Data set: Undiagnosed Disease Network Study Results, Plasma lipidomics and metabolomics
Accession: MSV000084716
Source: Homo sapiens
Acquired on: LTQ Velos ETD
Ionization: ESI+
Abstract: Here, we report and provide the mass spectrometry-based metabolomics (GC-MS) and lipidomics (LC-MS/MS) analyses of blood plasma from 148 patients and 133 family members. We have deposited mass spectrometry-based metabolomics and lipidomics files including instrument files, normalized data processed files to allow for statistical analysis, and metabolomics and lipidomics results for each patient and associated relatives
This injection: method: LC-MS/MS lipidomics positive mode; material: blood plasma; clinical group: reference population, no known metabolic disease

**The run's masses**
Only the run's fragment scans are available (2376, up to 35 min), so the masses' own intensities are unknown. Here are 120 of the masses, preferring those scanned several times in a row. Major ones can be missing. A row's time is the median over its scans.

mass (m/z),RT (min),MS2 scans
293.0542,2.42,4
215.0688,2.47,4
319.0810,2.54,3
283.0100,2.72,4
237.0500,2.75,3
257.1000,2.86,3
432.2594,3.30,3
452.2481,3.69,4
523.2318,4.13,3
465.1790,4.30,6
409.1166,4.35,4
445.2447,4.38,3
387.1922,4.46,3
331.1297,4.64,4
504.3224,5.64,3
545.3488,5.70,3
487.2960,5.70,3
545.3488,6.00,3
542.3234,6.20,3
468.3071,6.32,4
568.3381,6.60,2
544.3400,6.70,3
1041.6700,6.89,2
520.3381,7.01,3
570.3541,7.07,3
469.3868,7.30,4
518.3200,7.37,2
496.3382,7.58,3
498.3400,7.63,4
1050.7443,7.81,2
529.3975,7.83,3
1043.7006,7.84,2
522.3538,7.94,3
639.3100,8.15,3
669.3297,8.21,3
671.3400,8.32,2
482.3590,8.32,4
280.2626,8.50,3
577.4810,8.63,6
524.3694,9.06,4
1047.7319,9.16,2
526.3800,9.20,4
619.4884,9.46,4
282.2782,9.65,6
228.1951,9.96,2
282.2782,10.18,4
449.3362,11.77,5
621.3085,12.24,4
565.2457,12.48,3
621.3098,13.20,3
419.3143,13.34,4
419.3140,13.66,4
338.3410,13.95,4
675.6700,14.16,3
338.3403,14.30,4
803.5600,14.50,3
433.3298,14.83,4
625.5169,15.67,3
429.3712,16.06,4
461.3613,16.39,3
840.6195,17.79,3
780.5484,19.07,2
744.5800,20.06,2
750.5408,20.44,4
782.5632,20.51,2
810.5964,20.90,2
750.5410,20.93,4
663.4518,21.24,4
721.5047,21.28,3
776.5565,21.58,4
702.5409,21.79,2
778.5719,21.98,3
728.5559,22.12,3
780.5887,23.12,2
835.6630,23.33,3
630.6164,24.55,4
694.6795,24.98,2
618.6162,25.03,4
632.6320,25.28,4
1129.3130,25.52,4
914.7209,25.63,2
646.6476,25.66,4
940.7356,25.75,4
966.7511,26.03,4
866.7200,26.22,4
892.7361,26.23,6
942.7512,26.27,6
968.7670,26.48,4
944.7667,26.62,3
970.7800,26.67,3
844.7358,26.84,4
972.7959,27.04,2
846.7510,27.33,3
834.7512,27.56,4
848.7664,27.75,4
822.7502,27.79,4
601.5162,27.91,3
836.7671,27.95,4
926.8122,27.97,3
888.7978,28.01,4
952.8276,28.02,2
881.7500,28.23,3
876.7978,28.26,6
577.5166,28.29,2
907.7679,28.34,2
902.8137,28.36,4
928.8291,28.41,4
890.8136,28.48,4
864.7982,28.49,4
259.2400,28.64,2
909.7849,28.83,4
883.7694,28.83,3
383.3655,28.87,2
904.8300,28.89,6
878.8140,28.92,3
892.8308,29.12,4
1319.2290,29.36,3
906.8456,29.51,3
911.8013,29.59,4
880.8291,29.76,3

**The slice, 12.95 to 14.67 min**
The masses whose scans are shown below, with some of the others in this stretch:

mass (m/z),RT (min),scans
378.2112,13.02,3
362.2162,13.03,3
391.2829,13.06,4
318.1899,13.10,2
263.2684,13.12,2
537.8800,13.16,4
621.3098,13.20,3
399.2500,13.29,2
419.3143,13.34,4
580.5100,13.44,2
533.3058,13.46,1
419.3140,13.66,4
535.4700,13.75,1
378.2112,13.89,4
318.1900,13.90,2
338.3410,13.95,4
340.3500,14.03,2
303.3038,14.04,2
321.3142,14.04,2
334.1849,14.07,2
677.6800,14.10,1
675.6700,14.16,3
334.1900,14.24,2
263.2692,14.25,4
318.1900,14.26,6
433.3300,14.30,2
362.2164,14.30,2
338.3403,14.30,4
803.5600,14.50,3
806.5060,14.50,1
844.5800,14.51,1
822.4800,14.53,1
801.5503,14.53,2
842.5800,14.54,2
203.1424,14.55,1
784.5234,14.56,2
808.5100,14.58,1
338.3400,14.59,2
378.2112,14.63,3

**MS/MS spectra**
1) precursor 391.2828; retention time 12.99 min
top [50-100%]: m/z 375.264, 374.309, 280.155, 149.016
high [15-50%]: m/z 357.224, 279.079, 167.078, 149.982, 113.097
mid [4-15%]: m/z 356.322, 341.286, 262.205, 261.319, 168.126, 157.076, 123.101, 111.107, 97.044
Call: Tentative composition C24H39O4+. Some main peaks are unassigned, so the spectrum may be mixed.

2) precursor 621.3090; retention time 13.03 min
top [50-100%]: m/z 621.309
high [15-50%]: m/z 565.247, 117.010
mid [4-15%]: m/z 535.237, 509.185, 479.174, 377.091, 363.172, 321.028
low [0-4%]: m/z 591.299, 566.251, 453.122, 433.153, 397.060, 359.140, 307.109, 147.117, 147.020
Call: Likely formula C33H50O7P2 ([M+H]+, ion C33H51O7P2+). A better scan would help confirm this.
Peak formulas, by exact mass:
  147.020 C5H8O3P+
  147.117 C11H15+
  307.109 C16H20O4P+
  321.028 C11H15O7P2+
  359.140 C20H24O4P+
  363.172 C20H28O4P+
  377.091 C15H23O7P2+
  397.060 C17H19O7P2+
  433.153 C19H31O7P2+
  453.122 C21H27O7P2+
  479.174 C24H33O6P2+
  509.185 C25H35O7P2+
  535.237 C28H41O6P2+ (C5H10O lost)
  565.247 C29H43O7P2+ (C4H8 lost)
  591.299 C32H49O6P2+ (CH2O lost)
  621.309 C33H51O7P2+ precursor
Candidates for C33H50O7P2 [M+H]+, with the chance of each:
  CC(C)(C)c1ccc(OP2OCC3(CO2)COP(=O)(Oc2ccc(C(C)(C)C)cc2C(C)(C)C)OC3)c(C(C)(C)C)c1, p=0.29
  CC(C)(C)c1ccc(OP2(=O)OCC3(CO2)COP(=O)(c2ccc(C(C)(C)C)cc2C(C)(C)C)OC3)c(C(C)(C)C)c1 (in silico), p=0.03
  something else, p=0.68

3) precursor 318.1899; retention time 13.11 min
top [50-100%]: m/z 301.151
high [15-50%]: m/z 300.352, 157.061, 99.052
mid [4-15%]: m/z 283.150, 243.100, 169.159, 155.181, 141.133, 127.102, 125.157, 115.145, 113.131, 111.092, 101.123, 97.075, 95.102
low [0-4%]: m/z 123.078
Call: Composition C15H28NO6+; not identified further. A better scan would help confirm this.

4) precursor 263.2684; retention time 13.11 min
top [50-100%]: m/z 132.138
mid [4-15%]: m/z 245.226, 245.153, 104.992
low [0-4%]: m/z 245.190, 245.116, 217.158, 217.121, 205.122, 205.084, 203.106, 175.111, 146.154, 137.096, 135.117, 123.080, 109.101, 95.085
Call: Tentative composition C14H35N2O2+.
Peak formulas, by exact mass:
  132.138 C7H18NO+

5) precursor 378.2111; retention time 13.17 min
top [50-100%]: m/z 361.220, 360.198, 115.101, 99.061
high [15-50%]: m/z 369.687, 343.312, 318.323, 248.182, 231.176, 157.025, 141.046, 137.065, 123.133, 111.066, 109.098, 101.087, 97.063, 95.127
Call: Tentative composition C17H32NO8+. A better scan would help confirm this.

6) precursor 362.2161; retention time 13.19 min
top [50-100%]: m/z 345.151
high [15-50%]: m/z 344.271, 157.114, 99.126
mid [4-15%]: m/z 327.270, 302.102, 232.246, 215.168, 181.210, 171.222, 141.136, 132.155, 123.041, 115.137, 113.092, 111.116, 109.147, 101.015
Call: Composition C17H32NO7+; not identified further. A better scan would help confirm this.

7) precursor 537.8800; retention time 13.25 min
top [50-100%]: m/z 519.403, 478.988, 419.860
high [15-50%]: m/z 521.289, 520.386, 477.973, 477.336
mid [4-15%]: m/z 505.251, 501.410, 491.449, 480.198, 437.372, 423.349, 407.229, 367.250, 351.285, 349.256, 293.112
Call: Tentative composition C21H10BrKNO5S2+. A better scan would help confirm this.

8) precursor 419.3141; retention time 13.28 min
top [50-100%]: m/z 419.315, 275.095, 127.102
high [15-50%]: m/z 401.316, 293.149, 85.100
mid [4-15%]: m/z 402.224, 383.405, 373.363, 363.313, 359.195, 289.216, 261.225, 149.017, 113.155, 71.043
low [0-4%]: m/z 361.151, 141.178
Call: Tentative composition C26H43O4+. Some main peaks are unassigned, so the spectrum may be mixed.

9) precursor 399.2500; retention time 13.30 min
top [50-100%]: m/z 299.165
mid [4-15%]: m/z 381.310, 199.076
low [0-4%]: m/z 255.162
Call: Tentative composition C18H40O7P+. A better scan would help confirm this. Some main peaks are unassigned, so the spectrum may be mixed.

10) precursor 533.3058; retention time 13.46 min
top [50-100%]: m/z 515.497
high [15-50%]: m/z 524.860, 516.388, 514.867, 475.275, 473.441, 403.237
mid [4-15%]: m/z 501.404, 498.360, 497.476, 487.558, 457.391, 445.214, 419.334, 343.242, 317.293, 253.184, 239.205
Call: Tentative composition C28H46NaO8+. A better scan would help confirm this.

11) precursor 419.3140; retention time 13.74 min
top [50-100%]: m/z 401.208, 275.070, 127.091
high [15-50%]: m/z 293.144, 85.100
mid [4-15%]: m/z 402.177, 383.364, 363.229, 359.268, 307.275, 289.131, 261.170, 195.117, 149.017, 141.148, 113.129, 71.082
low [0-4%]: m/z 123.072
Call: Tentative composition C26H43O4+. Some main peaks are unassigned, so the spectrum may be mixed.

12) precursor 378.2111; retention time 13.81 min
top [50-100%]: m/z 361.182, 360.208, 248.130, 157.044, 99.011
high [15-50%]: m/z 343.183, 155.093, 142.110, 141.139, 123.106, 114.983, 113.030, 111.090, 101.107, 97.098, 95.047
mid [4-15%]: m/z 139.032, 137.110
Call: Fragments with one fitting formula: 141.139 C8H17N2+, 101.107 C5H13N2+.

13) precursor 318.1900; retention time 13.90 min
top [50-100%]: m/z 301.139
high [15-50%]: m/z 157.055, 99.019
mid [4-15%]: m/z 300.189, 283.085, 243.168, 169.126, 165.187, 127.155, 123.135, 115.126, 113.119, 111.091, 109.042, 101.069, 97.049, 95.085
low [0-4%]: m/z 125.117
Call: Composition C15H28NO6+; not identified further. A better scan would help confirm this. Some main peaks are unassigned, so the spectrum may be mixed.

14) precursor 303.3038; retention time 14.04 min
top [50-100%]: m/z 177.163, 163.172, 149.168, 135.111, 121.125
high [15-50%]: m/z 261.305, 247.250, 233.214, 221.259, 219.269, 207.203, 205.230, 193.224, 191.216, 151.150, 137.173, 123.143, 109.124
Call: Composition C22H39+; not identified further. A better scan would help confirm this.

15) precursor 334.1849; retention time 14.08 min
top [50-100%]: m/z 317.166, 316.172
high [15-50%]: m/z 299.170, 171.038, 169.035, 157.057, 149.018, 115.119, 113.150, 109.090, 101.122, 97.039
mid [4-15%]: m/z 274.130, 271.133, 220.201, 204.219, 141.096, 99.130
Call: Tentative composition C15H28NO7+. A better scan would help confirm this.

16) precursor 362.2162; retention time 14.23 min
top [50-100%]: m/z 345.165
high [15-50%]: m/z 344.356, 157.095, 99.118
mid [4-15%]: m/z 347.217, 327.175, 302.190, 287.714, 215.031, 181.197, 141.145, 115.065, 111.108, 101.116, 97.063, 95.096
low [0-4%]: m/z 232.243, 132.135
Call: Composition C17H32NO7+; not identified further. A better scan would help confirm this.

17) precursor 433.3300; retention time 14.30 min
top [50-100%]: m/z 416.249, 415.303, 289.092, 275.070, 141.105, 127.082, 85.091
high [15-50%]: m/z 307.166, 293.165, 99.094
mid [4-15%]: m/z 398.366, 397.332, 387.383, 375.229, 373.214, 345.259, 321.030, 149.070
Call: Tentative composition C27H45O4+. A better scan would help confirm this. Some main peaks are unassigned, so the spectrum may be mixed.

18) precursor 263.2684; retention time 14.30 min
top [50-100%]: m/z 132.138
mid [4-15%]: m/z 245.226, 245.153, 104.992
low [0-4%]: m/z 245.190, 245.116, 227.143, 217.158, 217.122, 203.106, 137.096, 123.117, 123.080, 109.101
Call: Tentative composition C14H35N2O2+.
Peak formulas, by exact mass:
  132.138 C7H18NO+

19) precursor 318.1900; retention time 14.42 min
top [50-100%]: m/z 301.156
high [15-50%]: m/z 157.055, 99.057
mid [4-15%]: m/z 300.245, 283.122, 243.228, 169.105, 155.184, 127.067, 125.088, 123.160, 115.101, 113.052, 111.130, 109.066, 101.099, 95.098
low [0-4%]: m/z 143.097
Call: Composition C15H28NO6+; not identified further. A better scan would help confirm this. Some main peaks are unassigned, so the spectrum may be mixed.

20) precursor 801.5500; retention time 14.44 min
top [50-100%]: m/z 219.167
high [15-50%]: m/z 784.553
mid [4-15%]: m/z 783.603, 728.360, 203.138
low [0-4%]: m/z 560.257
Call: Tentative composition C48H73N4O6+. Another ion of the same compound would help confirm this. Some main peaks are unassigned, so the spectrum may be mixed.

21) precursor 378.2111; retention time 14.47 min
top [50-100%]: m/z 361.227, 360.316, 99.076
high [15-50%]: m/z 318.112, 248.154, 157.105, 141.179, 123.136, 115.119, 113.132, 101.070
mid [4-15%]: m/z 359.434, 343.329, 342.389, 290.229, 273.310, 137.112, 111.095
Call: Fragments with one fitting formula: 113.132 C8H17+.

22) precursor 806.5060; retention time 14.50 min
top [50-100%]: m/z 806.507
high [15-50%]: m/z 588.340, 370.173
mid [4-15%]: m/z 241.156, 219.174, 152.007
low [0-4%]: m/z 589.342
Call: Tentatively CC(C)Cc1cc(Cn2c(=O)n(Cc3cc(CC(C)C)c(O)c(C(C)(C)C)c3)c(=O)n(Cc3cc(CC(C)C)c(O)c(C(C)(C)C)c3)c2=O)cc(C(C)(C)C)c1O or a related isomer (C48H69N3O6, [M+Na]+). Likely class: Benzene and substituted derivatives.
Peak formulas, by exact mass:
  152.007 C3H3N3NaO3+
  219.174 C15H23O+
  241.156 C15H22NaO+
  370.173 C18H25N3NaO4+
  806.507 C48H69N3NaO6+ precursor

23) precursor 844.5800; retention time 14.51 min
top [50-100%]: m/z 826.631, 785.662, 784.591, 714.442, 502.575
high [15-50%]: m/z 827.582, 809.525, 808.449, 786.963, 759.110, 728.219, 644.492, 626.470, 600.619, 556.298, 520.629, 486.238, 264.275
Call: Tentative composition C49H83NO8P+. A better scan would help confirm this.

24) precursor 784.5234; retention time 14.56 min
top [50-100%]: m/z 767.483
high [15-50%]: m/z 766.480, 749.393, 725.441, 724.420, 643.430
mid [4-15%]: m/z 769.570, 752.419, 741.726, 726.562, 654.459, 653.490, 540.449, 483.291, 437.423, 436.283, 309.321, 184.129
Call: Elutes with scan 22, and together they fit one molecule, C48H69N3O6, as [M+Na]+ there and [M+H]+ here. From this scan alone: Tentative composition C46H75NO7P+. A better scan would help confirm this.

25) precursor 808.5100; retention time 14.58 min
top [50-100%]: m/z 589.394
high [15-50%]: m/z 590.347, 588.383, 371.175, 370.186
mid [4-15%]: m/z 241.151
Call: Tentative composition C48H69N3NaO6+. The selected precursor is its M+2 isotope peak.

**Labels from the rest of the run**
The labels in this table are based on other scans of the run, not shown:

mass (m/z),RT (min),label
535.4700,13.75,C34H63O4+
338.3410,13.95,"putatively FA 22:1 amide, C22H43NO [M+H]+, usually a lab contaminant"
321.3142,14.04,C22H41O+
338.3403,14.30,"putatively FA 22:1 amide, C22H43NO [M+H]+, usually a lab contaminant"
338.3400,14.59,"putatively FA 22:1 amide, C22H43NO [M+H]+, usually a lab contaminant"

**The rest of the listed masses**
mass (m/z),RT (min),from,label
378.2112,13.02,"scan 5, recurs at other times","tentatively C17H32NO8+ (perhaps background, or a peak's tail)"
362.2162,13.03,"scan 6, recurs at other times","probably C17H32NO7+ (perhaps background, or a peak's tail)"
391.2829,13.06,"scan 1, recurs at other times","tentatively C24H39O4+ (the spectrum may be mixed) (perhaps background, or a peak's tail)"
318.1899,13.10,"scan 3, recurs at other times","probably C15H28NO6+ (perhaps background, or a peak's tail)"
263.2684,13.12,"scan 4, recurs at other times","tentatively C14H35N2O2+ (perhaps background, or a peak's tail)"
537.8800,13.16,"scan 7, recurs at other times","tentatively C21H10BrKNO5S2+ (perhaps background, or a peak's tail)"
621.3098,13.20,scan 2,probably C33H50O7P2 [M+H]+
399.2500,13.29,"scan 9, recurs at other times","tentatively C18H40O7P+ (the spectrum may be mixed) (perhaps background, or a peak's tail)"
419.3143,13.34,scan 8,tentatively C26H43O4+ (the spectrum may be mixed)
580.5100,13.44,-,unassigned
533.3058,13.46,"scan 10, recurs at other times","tentatively C28H46NaO8+ (perhaps background, or a peak's tail)"
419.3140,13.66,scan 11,tentatively C26H43O4+ (the spectrum may be mixed)
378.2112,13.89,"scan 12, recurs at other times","unassigned (perhaps background, or a peak's tail)"
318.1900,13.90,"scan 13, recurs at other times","probably C15H28NO6+ (the spectrum may be mixed) (perhaps background, or a peak's tail)"
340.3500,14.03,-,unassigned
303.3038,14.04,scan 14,probably C22H39+
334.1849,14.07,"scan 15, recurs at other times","tentatively C15H28NO7+ (perhaps background, or a peak's tail)"
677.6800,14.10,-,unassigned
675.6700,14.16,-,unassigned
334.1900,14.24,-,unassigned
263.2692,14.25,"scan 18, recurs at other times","tentatively C14H35N2O2+ (perhaps background, or a peak's tail)"
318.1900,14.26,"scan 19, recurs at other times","probably C15H28NO6+ (the spectrum may be mixed) (perhaps background, or a peak's tail)"
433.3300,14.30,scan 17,tentatively C27H45O4+ (the spectrum may be mixed)
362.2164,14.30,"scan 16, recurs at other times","probably C17H32NO7+ (perhaps background, or a peak's tail)"
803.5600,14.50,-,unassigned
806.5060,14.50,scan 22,"tentatively CC(C)Cc1cc(Cn2c(=O)n(Cc3cc(CC(C)C)c(O)c(C(C)(C)C)c3)c(=O)n(Cc3cc(CC(C)C)c(O)c(C(C)(C)C)c3)c2=O)cc(C(C)(C)C)c1O or an isomer, C48H69N3O6 [M+Na]+, usually a lab contaminant"
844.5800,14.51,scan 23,tentatively C49H83NO8P+
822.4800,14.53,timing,"probably [M+K]+ of the molecule that gives 806.5060 (C48H69N3O6), usually a lab contaminant"
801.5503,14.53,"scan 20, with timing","probably [M+NH4]+ of the molecule that gives 806.5060 (C48H69N3O6), usually a lab contaminant"
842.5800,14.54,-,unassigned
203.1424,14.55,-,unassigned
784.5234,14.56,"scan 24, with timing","tentatively C46H75NO7P+, though it may just be [M+H]+ of the molecule that gives 806.5060 (C48H69N3O6), usually a lab contaminant"
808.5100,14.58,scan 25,perhaps an isotope peak of C48H69N3NaO6+
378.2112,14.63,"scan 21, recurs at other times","unassigned (perhaps background, or a peak's tail)"

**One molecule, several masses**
- At 14.50 min, 3 masses probably come from one molecule, tentatively CC(C)Cc1cc(Cn2c(=O)n(Cc3cc(CC(C)C)c(O)c(C(C)(C)C)c3)c(=O)n(Cc3cc(CC(C)C)c(O)c(C(C)(C)C)c3)c2=O)cc(C(C)(C)C)c1O or an isomer (C48H69N3O6), usually a lab contaminant: 806.5060 [M+Na]+, 801.5503 [M+NH4]+ and 822.4800 [M+K]+.